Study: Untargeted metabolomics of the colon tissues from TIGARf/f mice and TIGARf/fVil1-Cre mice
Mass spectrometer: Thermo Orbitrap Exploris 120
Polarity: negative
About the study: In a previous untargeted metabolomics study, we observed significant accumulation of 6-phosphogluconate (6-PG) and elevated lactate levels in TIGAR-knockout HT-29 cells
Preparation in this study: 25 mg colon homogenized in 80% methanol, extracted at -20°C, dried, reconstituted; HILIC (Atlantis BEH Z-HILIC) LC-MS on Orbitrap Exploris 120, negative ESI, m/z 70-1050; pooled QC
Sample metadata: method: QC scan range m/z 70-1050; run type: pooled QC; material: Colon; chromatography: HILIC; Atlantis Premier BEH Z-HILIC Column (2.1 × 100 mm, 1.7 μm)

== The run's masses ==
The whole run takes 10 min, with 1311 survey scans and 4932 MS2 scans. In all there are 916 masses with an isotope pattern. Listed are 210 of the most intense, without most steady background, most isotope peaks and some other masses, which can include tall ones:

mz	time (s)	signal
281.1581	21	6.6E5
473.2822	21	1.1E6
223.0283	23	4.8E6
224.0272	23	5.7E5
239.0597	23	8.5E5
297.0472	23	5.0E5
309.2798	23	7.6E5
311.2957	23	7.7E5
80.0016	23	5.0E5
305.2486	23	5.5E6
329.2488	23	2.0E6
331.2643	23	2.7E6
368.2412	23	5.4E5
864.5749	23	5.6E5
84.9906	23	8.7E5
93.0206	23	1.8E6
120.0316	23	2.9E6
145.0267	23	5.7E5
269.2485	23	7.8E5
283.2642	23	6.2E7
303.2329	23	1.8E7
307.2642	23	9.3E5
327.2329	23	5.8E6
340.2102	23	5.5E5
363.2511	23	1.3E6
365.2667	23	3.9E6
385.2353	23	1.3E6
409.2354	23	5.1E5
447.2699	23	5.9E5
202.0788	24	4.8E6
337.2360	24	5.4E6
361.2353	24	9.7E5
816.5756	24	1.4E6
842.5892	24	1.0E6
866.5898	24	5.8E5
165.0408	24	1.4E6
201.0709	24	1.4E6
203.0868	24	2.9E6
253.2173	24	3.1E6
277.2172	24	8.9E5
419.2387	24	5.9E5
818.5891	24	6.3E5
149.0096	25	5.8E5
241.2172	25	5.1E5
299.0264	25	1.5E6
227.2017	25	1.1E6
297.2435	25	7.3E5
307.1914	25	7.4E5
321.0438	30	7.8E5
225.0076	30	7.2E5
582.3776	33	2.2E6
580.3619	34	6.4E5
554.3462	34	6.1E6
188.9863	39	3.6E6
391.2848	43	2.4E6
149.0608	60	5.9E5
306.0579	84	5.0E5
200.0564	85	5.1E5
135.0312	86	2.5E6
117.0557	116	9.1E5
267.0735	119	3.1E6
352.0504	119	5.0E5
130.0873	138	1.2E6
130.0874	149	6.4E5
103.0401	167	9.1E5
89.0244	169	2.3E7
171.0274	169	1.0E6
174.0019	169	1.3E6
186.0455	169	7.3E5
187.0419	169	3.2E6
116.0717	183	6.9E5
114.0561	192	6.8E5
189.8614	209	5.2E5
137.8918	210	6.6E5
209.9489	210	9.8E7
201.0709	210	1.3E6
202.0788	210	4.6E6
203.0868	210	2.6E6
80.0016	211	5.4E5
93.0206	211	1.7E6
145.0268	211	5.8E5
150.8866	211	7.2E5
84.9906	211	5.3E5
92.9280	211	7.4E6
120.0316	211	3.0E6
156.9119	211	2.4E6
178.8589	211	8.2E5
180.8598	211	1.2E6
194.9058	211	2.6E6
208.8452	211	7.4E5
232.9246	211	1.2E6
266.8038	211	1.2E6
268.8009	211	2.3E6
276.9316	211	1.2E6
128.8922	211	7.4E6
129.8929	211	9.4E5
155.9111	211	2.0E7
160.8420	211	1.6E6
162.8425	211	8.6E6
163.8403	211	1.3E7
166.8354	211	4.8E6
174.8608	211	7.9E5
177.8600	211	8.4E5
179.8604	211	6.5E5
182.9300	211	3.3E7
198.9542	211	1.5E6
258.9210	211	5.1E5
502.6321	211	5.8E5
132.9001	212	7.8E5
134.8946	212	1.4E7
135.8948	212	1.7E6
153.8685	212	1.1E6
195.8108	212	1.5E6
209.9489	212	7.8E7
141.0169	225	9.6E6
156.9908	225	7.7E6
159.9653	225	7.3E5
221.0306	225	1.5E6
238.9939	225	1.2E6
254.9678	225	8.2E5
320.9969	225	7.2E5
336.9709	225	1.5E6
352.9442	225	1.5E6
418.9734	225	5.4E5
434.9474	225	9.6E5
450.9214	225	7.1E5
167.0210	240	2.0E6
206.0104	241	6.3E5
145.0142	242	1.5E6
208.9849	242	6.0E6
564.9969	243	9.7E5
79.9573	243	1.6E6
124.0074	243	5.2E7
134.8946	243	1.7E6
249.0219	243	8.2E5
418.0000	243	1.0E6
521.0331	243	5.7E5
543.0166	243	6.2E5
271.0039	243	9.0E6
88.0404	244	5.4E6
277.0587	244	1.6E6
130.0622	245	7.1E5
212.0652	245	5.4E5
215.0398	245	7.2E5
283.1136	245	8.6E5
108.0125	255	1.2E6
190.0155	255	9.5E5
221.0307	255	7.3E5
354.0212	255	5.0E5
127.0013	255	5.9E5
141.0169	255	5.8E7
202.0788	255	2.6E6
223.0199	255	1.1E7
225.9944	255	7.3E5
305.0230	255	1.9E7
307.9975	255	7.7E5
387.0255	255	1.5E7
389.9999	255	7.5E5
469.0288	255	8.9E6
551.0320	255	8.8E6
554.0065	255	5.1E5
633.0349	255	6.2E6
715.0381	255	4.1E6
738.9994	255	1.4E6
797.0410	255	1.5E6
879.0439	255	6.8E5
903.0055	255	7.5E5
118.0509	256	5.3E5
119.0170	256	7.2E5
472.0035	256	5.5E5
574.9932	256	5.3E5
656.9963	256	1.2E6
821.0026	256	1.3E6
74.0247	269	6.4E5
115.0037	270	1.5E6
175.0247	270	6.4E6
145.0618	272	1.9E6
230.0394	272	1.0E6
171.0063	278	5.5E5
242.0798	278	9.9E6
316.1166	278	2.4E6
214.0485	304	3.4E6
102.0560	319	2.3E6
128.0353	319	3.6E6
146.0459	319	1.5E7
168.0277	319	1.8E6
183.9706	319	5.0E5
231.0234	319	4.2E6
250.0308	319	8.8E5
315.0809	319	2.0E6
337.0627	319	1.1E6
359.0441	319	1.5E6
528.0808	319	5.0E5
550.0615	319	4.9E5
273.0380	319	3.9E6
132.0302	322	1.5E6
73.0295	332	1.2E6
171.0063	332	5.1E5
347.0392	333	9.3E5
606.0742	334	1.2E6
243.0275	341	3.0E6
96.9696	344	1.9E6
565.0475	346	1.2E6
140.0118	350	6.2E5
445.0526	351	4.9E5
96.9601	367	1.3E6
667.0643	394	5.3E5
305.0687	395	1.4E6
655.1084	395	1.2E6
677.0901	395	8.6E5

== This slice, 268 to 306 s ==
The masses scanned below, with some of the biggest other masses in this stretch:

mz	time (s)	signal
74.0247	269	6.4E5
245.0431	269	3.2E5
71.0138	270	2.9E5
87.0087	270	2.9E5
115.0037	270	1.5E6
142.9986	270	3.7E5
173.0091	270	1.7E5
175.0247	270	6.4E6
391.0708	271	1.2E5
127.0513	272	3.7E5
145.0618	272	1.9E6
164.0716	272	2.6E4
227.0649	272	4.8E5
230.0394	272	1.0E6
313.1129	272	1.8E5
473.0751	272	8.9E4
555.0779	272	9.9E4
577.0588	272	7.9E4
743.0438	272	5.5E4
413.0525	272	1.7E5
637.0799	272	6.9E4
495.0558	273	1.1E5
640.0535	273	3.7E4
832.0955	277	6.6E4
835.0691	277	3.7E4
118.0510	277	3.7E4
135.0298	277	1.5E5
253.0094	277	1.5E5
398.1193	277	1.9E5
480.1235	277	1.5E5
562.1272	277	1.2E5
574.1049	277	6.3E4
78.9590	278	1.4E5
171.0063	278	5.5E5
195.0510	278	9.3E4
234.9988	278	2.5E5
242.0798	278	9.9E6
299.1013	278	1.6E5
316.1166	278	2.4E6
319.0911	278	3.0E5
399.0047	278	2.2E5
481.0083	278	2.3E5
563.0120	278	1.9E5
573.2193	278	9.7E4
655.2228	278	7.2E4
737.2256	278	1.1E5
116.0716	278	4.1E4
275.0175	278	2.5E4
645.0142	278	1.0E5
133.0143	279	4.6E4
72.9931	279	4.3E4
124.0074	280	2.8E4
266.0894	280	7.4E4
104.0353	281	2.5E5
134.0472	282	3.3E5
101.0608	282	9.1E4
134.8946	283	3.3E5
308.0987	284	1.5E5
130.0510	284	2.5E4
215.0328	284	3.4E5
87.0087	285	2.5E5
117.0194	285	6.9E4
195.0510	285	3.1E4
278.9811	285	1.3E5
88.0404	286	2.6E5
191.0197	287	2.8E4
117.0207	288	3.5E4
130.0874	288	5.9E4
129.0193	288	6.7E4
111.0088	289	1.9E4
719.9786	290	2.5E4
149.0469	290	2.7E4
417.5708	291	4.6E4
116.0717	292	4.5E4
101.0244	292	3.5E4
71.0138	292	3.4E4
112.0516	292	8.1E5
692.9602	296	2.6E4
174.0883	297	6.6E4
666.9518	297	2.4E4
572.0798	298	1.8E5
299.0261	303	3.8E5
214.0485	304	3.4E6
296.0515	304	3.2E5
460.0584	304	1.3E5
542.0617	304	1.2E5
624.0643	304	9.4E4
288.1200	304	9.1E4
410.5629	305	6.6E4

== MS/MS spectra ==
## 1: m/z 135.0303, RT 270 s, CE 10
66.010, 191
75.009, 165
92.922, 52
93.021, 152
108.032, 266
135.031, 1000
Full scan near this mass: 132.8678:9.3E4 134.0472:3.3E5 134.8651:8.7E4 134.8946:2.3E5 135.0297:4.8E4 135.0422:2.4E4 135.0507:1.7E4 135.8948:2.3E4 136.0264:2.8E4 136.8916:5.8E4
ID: Composition C4H7O5-; not identified further. The spectrum may be mixed.

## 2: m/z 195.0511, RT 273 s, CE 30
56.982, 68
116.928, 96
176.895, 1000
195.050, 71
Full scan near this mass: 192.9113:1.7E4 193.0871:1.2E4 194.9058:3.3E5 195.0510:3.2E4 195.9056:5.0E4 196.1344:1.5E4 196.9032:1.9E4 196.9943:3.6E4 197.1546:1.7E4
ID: Comes out with scan 1, and together they fit one molecule, C4H8O5, as [M-H]- there and [M+CH3COO]- here. So this ion is probably C6H11O7-.

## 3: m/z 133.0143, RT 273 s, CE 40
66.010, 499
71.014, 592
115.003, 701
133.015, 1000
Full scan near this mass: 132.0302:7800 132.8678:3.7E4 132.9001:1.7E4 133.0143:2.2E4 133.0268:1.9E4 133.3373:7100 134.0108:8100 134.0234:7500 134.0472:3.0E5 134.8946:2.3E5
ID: Composition C4H5O5-; not identified further. Estimated probability 1.00.
Fragment ions:
  m/z 133.015 precursor
  m/z 115.003 C4H3O4-
  m/z 71.014 C3H3O2-

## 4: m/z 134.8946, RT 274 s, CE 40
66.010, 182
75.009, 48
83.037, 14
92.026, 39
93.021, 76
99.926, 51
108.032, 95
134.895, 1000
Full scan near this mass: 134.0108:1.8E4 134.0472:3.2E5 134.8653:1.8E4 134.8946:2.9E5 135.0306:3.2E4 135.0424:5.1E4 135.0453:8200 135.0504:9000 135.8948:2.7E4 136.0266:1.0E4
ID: Formula: undetermined. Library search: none.

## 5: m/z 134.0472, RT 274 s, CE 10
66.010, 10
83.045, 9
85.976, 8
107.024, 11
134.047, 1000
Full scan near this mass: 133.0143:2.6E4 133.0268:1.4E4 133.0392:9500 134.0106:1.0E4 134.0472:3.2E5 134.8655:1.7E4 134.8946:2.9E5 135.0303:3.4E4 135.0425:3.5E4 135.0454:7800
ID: Composition C5H4N5-; not identified further. Estimated probability 1.00.

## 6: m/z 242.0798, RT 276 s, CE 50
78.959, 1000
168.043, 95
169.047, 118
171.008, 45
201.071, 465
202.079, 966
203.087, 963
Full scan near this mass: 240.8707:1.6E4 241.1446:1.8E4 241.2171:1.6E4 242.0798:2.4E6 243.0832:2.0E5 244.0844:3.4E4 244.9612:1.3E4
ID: C7H17NO6P-; most likely C7H18NO6P as [M-H]-. No structure assigned. Much of the strong signal is not assigned to this ion.

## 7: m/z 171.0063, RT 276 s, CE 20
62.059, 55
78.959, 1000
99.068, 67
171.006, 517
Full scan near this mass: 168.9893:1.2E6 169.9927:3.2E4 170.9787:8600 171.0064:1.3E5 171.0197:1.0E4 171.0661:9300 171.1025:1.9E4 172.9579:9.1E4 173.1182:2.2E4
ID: Elutes with scan 1, and the two masses fit one molecule, C4H8O5, as [M-H]- there and [M+Cl]- here. Without that clue: C3H8O6P-; most likely C3H9O6P as [M-H]-. No structure assigned. Estimated probability 0.98.
Chance of each structure for C3H9O6P [M-H]-:
  Glycerol 3-phosphate, O=P(O)(O)OCC(O)CO 0.37
  Glycerol 2-phosphate, O=P(O)(O)OC(CO)CO 0.07
  something else 0.56
Fragment ions:
  m/z 171.006 precursor
  m/z 78.959 O3P-

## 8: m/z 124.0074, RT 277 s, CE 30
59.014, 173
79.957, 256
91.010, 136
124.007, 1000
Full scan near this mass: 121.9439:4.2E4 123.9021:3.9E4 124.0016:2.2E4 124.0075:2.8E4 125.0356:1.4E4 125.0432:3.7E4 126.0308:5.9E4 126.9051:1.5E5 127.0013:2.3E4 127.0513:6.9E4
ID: C2H6NO3S-; most likely C2H7NO3S as [M-H]-. No structure assigned. Estimated probability 0.95.
Chance of each structure for C2H7NO3S [M-H]-:
  Taurine, NCCS(=O)(=O)O 0.48
  dimethylsulfamic acid, CN(C)S(=O)(=O)O 0.03
  something else 0.49
Fragment ions:
  m/z 124.007 precursor
  m/z 59.014 C2H3O2-

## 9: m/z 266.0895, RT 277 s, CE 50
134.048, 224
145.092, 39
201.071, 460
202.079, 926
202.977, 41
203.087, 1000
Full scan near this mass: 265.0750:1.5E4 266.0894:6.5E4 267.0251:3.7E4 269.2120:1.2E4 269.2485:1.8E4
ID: Best ion formula, uncertain: C10H12N5O4-. Much of the strong signal is not assigned to this ion.

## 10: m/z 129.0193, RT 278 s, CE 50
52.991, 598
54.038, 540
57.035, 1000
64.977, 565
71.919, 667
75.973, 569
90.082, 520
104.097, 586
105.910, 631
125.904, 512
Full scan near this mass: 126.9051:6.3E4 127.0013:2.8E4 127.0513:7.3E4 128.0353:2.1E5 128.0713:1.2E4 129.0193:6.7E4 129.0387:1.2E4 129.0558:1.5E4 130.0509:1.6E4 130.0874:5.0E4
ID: C5H5O4-; most likely C5H6O4 as [M-H]-. No structure assigned. Much of the strong signal is not assigned to this ion.

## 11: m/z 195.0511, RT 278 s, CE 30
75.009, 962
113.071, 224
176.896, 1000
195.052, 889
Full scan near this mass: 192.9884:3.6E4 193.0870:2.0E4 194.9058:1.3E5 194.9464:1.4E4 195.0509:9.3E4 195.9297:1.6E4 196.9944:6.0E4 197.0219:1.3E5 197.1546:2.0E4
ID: Appears at about the same time as scan 1, and the two masses fit one molecule, C4H8O5, as [M-H]- there and [M+CH3COO]- here. That would make the ion C6H11O7-.

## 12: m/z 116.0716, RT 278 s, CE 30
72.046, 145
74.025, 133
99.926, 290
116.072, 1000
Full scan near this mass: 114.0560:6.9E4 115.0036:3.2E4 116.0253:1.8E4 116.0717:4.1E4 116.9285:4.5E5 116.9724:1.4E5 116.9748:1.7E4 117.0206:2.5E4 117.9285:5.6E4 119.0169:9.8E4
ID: C5H10NO2-; most likely C5H11NO2 as [M-H]-. No structure assigned.

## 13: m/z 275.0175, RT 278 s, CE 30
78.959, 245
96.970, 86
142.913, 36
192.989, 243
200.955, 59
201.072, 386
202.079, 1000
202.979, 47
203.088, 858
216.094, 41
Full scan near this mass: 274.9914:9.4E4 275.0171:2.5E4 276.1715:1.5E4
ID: Composition C6H12O10P-; not identified further. Much of the strong signal is not assigned to this ion. The spectrum may be mixed.

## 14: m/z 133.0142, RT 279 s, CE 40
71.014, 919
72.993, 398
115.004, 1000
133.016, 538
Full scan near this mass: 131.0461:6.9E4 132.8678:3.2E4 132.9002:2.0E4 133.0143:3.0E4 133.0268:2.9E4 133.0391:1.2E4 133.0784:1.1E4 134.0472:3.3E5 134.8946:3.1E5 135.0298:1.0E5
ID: Composition C4H5O5-; not identified further. Estimated probability 1.00. Class: Hydroxy acids and derivatives.
Fragment ions:
  m/z 133.016 precursor
  m/z 115.004 C4H3O4-
  m/z 72.993 C2HO3-
  m/z 71.014 C3H3O2-

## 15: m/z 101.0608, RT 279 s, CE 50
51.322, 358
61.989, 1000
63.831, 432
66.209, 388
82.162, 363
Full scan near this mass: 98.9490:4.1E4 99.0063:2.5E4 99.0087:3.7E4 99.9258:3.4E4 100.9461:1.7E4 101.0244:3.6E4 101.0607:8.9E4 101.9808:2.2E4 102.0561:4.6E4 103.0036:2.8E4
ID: Composition C5H9O2-; not identified further. A better scan would help confirm this. Much of the strong signal is not assigned to this ion.

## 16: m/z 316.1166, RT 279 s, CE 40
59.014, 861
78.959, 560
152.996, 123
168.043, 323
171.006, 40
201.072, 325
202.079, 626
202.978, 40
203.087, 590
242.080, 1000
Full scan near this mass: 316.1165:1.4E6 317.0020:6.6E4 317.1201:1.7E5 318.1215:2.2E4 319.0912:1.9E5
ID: Glycero-3-phosphocholine, C[N+](C)(C)CCOP(=O)([O-])OCC(O)CO; C8H20NO6P, [M+CH3COO]-. No standard was run. Estimated probability 0.94. Class: Glycerophospholipids.
Chance of each structure for C8H20NO6P [M+CH3COO]-:
  Glycero-3-phosphocholine, C[N+](C)(C)CCOP(=O)([O-])OCC(O)CO 0.94
  something else 0.06
Fragment ions:
  m/z 242.080 C7H17NO6P- (*[N+](C)(C)CCOP(=O)([O-])OCC(O)CO)
  m/z 168.043 C4H11NO4P-
  m/z 152.996 C3H6O5P- glycerophosphate minus water
  m/z 78.959 O3P- metaphosphate
  m/z 59.014 C2H3O2-

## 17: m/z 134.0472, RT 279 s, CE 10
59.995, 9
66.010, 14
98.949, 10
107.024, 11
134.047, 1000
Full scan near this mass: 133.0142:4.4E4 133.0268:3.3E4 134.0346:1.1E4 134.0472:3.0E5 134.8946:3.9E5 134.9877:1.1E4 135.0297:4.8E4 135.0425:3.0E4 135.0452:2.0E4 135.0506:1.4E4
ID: Composition C5H4N5-; not identified further. Estimated probability 1.00.

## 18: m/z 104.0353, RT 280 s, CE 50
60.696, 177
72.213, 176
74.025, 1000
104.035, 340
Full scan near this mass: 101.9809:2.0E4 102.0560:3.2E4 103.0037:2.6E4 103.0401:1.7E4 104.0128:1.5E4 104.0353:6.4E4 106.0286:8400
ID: C3H6NO3-; most likely C3H7NO3 as [M-H]-. No structure assigned. A better scan would help confirm this. Estimated probability 0.88.
Chance of each structure for C3H7NO3 [M-H]-:
  SERINE, NC(CO)C(=O)O 0.23
  2,3-dihydroxypropanamide, NC(=O)C(O)CO 0.03
  something else 0.74
Fragment ions:
  m/z 104.035 precursor
  m/z 74.025 C2H4NO2-

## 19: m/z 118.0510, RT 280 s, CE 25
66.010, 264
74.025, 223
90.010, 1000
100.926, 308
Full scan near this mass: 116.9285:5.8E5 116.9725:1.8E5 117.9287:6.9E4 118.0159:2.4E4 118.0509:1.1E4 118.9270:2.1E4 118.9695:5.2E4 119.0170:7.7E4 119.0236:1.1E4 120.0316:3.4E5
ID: Composition C4H8NO3-; not identified further. The spectrum may be mixed.

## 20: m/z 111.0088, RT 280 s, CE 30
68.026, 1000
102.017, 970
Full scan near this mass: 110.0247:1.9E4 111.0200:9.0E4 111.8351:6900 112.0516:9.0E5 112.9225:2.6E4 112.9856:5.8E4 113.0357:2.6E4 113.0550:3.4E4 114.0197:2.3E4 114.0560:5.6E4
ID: Best ion formula, uncertain: C5H3O3-. This ion alone may not settle the call.

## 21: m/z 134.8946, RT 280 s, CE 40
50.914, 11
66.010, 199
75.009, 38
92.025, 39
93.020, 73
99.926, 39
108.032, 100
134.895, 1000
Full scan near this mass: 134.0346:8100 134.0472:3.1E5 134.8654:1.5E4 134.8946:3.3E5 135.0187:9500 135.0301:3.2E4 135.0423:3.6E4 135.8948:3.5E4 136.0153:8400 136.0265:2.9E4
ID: Formula: undetermined. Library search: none.

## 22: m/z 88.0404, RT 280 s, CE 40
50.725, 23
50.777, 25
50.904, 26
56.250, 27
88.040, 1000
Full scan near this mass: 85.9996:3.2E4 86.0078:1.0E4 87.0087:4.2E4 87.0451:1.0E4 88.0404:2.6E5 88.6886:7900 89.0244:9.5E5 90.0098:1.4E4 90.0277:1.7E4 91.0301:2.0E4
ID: Best ion formula, uncertain: C3H6NO2-. A better scan would help confirm this.

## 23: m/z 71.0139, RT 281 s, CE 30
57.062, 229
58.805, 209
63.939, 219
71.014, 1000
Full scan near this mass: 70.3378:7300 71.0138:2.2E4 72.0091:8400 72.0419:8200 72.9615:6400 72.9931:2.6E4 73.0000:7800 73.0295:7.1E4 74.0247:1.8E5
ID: Composition C3H3O2-; not identified further. May be an in-source fragment.

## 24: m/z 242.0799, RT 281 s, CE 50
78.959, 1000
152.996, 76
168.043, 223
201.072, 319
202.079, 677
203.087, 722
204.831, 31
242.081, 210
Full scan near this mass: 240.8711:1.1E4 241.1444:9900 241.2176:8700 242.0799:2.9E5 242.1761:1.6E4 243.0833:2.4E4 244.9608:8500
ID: Best ion formula, uncertain: C7H17NO6P-. A better scan would help confirm this. Much of the strong signal is not assigned to this ion.

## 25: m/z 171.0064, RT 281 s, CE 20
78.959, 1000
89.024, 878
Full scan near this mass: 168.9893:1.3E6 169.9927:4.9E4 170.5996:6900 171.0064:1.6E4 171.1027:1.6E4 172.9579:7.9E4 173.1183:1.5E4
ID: Appears at about the same time as scan 1, and the two masses fit one molecule, C4H8O5, as [M-H]- there and [M+Cl]- here. Going by this scan only: C3H8O6P-; most likely C3H9O6P as [M-H]-. No structure assigned. A better scan would help confirm this. Estimated probability 0.78. The spectrum may be mixed.
Chance of each structure for C3H9O6P [M-H]-:
  Glycerol 3-phosphate, O=P(O)(O)OCC(O)CO 0.30
  Glycerol 2-phosphate, O=P(O)(O)OC(CO)CO 0.04
  something else 0.66
Fragment ions:
  m/z 89.024 C3H5O3-
  m/z 78.959 O3P-

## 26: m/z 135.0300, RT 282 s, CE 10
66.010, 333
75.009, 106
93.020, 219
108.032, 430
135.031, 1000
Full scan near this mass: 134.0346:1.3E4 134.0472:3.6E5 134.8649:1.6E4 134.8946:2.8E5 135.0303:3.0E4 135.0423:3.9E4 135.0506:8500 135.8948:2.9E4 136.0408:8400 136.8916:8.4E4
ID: Composition C4H7O5-; not identified further. The spectrum may be mixed.

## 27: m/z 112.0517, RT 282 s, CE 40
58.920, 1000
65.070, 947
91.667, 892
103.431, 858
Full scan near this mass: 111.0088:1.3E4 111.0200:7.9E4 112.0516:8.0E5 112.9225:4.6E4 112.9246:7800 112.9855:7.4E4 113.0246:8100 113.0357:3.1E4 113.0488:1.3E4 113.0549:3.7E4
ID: Composition C4H6N3O-; not identified further. A better scan would help confirm this. Much of the strong signal is not assigned to this ion.

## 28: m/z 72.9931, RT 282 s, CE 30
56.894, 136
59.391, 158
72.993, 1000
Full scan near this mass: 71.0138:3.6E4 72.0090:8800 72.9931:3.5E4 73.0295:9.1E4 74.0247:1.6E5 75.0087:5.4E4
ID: Best ion formula, uncertain: C2HO3-. This ion alone may not settle the call. The spectrum may be mixed.

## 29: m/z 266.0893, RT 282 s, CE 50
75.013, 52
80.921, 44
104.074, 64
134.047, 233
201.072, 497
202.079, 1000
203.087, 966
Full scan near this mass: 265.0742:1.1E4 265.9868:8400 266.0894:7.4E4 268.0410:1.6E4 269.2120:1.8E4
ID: Best ion formula, uncertain: C10H12N5O4-. Much of the strong signal is not assigned to this ion.

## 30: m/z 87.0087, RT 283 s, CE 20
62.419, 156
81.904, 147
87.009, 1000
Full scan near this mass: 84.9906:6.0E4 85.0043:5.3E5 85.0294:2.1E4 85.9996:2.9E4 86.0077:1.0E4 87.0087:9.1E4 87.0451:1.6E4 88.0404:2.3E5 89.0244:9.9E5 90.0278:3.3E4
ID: Best ion formula, uncertain: C3H3O3-. This ion alone may not settle the call.

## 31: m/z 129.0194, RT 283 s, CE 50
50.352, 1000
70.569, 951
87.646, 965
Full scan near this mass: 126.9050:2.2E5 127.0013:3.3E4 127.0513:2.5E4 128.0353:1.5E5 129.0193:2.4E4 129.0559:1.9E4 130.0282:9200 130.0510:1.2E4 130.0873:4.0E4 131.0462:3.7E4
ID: Best ion formula, uncertain: C5H5O4-. A better scan would help confirm this. Much of the strong signal is not assigned to this ion.

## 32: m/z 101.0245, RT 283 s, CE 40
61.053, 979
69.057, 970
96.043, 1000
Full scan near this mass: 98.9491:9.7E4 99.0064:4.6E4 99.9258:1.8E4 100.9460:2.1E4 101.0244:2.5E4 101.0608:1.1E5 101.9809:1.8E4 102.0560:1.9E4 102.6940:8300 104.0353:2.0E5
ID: Best ion formula, uncertain: C4H5O3-. The spectrum may be mixed.

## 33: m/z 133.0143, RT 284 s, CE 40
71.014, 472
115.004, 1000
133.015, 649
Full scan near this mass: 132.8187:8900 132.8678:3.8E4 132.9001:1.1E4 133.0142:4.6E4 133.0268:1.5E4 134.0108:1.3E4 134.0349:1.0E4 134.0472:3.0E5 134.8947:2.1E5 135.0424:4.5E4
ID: Composition C4H5O5-; not identified further. Estimated probability 1.00.
Fragment ions:
  m/z 133.015 precursor
  m/z 115.004 C4H3O4-
  m/z 71.014 C3H3O2-

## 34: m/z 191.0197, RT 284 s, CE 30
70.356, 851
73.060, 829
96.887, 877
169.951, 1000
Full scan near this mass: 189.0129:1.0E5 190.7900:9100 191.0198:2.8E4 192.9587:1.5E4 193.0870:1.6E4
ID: Best ion formula, uncertain: C6H7O7-. Much of the strong signal is not assigned to this ion.

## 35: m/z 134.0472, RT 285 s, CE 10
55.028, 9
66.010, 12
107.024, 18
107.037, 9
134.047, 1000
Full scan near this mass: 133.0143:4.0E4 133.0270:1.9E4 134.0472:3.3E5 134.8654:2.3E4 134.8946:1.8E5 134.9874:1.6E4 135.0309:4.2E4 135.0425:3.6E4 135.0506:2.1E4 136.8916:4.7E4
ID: Composition C5H4N5-; not identified further. Estimated probability 1.00.
Fragment ions:
  m/z 134.047 precursor
  m/z 107.037 C4H3N4-

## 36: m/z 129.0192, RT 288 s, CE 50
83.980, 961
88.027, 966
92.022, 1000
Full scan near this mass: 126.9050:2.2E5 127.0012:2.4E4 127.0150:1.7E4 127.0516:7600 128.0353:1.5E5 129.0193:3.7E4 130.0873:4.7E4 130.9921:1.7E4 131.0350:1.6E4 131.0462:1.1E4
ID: Best ion formula, uncertain: C5H5O4-. Much of the strong signal is not assigned to this ion.

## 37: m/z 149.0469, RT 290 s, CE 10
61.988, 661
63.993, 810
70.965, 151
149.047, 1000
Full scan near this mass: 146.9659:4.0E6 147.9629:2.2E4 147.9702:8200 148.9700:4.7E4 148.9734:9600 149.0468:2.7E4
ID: Best ion formula, uncertain: C6H5N4O-. The spectrum may be mixed.

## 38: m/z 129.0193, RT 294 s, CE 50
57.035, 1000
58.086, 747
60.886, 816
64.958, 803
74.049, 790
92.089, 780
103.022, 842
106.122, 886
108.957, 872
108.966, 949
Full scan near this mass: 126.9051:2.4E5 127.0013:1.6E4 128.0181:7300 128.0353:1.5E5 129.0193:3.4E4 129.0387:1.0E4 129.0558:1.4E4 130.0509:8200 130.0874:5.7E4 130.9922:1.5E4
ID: Composition C5H5O4-; not identified further. Much of the strong signal is not assigned to this ion.

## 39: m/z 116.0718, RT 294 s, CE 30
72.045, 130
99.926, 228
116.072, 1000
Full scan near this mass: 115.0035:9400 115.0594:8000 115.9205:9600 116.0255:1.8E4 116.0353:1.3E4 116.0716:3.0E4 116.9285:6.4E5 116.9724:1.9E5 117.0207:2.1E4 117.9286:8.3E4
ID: Best ion formula, uncertain: C5H10NO2-. A better scan would help confirm this. The spectrum may be mixed.

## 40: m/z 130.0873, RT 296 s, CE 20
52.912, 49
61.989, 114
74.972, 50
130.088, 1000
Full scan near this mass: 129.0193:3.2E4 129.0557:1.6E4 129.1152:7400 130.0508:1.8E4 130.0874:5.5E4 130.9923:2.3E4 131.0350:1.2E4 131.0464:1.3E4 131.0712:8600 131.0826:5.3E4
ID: Composition C6H12NO2-; not identified further.

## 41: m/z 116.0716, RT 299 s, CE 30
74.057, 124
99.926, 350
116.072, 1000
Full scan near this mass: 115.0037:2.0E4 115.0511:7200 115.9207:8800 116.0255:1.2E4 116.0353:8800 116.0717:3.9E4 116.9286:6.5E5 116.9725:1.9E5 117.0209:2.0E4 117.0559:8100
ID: Best ion formula, uncertain: C5H10NO2-. A better scan would help confirm this.

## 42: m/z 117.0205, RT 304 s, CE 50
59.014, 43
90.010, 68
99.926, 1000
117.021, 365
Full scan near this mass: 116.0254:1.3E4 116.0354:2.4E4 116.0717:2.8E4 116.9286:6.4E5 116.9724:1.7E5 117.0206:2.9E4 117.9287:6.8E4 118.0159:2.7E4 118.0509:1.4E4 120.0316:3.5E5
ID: Likely inorganic or metal-containing ion. Estimated probability 0.65. The spectrum may be mixed.

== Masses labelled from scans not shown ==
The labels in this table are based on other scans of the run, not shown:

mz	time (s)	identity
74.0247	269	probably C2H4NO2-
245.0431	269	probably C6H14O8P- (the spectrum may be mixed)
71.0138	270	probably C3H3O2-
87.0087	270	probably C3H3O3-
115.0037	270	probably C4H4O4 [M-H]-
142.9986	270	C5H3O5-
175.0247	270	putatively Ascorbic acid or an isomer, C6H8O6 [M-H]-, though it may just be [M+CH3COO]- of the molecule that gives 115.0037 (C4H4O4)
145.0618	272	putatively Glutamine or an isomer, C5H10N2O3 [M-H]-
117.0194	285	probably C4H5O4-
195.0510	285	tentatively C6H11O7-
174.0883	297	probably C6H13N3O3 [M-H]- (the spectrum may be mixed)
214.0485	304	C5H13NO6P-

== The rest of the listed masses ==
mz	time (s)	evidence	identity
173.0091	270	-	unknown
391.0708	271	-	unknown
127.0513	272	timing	probably [M-H-H2O]- of the molecule that gives 145.0618 (putatively Glutamine or an isomer)
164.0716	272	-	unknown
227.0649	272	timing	probably [M-H+CH3COONa]- of the molecule that gives 145.0618 (putatively Glutamine or an isomer)
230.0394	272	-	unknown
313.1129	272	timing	probably [2M+Na-2H]- of the molecule that gives 145.0618 (putatively Glutamine or an isomer)
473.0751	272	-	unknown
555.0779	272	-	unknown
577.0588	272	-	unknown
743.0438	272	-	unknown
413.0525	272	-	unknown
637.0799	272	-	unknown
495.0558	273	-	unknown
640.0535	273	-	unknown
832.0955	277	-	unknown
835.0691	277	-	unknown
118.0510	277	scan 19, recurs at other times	probably C4H8NO3- (the spectrum may be mixed) (perhaps background, or a peak's tail)
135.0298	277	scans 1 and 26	probably C4H7O5- (the spectrum may be mixed), which with 195.0510 fits [M-H]- of C4H8O5
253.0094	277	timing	probably [M-H+CH3COONa]- of the molecule that gives 171.0063 (C3H9O6P)
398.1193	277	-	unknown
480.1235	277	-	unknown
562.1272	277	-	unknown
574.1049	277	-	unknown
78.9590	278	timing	probably an in-source fragment of the molecule that gives 316.1166 (Glycero-3-phosphocholine)
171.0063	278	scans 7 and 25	probably C3H9O6P [M-H]-
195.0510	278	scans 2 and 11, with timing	probably [M+CH3COO]- of the molecule that gives 135.0298 (C4H8O5)
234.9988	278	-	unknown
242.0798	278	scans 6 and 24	probably C7H18NO6P [M-H]- (the spectrum may be mixed)
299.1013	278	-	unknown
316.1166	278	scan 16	Glycero-3-phosphocholine, C8H20NO6P [M+CH3COO]-
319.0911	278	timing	probably [M+NO3]- of the molecule that gives 316.1166 (Glycero-3-phosphocholine)
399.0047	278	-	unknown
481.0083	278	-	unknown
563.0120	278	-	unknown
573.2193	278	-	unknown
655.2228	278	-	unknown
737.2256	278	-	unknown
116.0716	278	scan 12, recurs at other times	probably C5H11NO2 [M-H]- (perhaps background, or a peak's tail)
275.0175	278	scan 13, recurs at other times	probably C6H12O10P- (the spectrum may be mixed) (perhaps background, or a peak's tail)
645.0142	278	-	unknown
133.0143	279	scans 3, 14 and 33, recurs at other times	C4H5O5- (perhaps background, or a peak's tail)
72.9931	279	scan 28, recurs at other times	tentatively C2HO3- (the spectrum may be mixed) (perhaps background, or a peak's tail)
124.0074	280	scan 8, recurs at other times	probably C2H7NO3S [M-H]- (perhaps background, or a peak's tail)
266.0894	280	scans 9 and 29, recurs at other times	tentatively C10H12N5O4- (the spectrum may be mixed) (perhaps background, or a peak's tail)
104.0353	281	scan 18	probably C3H7NO3 [M-H]-
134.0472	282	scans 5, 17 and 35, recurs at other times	C5H4N5- (perhaps background, or a peak's tail)
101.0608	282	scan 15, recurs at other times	probably C5H9O2- (the spectrum may be mixed) (perhaps background, or a peak's tail)
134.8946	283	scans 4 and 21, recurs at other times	unknown (perhaps background, or a peak's tail)
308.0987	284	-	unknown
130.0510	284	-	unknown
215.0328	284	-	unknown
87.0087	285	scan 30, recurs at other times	tentatively C3H3O3- (perhaps background, or a peak's tail)
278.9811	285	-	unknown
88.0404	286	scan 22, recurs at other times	tentatively C3H6NO2- (perhaps background, or a peak's tail)
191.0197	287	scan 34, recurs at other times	tentatively C6H7O7- (the spectrum may be mixed) (perhaps background, or a peak's tail)
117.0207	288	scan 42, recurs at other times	probably an inorganic or metal-containing ion (perhaps background, or a peak's tail)
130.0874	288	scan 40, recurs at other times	probably C6H12NO2- (perhaps background, or a peak's tail)
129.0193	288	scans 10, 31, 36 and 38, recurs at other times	probably C5H6O4 [M-H]- (the spectrum may be mixed) (perhaps background, or a peak's tail)
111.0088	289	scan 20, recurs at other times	tentatively C5H3O3- (perhaps background, or a peak's tail)
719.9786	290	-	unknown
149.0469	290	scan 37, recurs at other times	tentatively C6H5N4O- (the spectrum may be mixed) (perhaps background, or a peak's tail)
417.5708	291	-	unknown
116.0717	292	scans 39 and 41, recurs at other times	tentatively C5H10NO2- (the spectrum may be mixed) (perhaps background, or a peak's tail)
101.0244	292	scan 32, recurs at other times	tentatively C4H5O3- (the spectrum may be mixed) (perhaps background, or a peak's tail)
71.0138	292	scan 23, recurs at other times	probably C3H3O2- (perhaps background, or a peak's tail)
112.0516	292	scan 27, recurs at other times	probably C4H6N3O- (the spectrum may be mixed) (perhaps background, or a peak's tail)
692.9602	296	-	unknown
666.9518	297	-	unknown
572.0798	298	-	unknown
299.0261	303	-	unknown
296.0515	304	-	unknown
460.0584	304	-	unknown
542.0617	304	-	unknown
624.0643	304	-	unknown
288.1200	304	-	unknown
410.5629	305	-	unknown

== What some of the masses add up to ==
- At 272 s, 4 masses probably come from one molecule, putatively Glutamine or an isomer (C5H10N2O3): 145.0618 [M-H]-, 227.0649 [M-H+CH3COONa]-, 127.0513 [M-H-H2O]- and 313.1129 [2M+Na-2H]-.
- At 277 s, 2 masses probably come from one molecule, C4H8O5: 135.0298 [M-H]- and 195.0510 [M+CH3COO]-.
- At 278 s, 3 masses probably come from one molecule, Glycero-3-phosphocholine (C8H20NO6P): 316.1166 [M+CH3COO]-, 319.0911 [M+NO3]- and 78.9590 fragment.
- At 278 s, 2 masses probably come from one molecule, C3H9O6P: 171.0063 [M-H]- and 253.0094 [M-H+CH3COONa]-.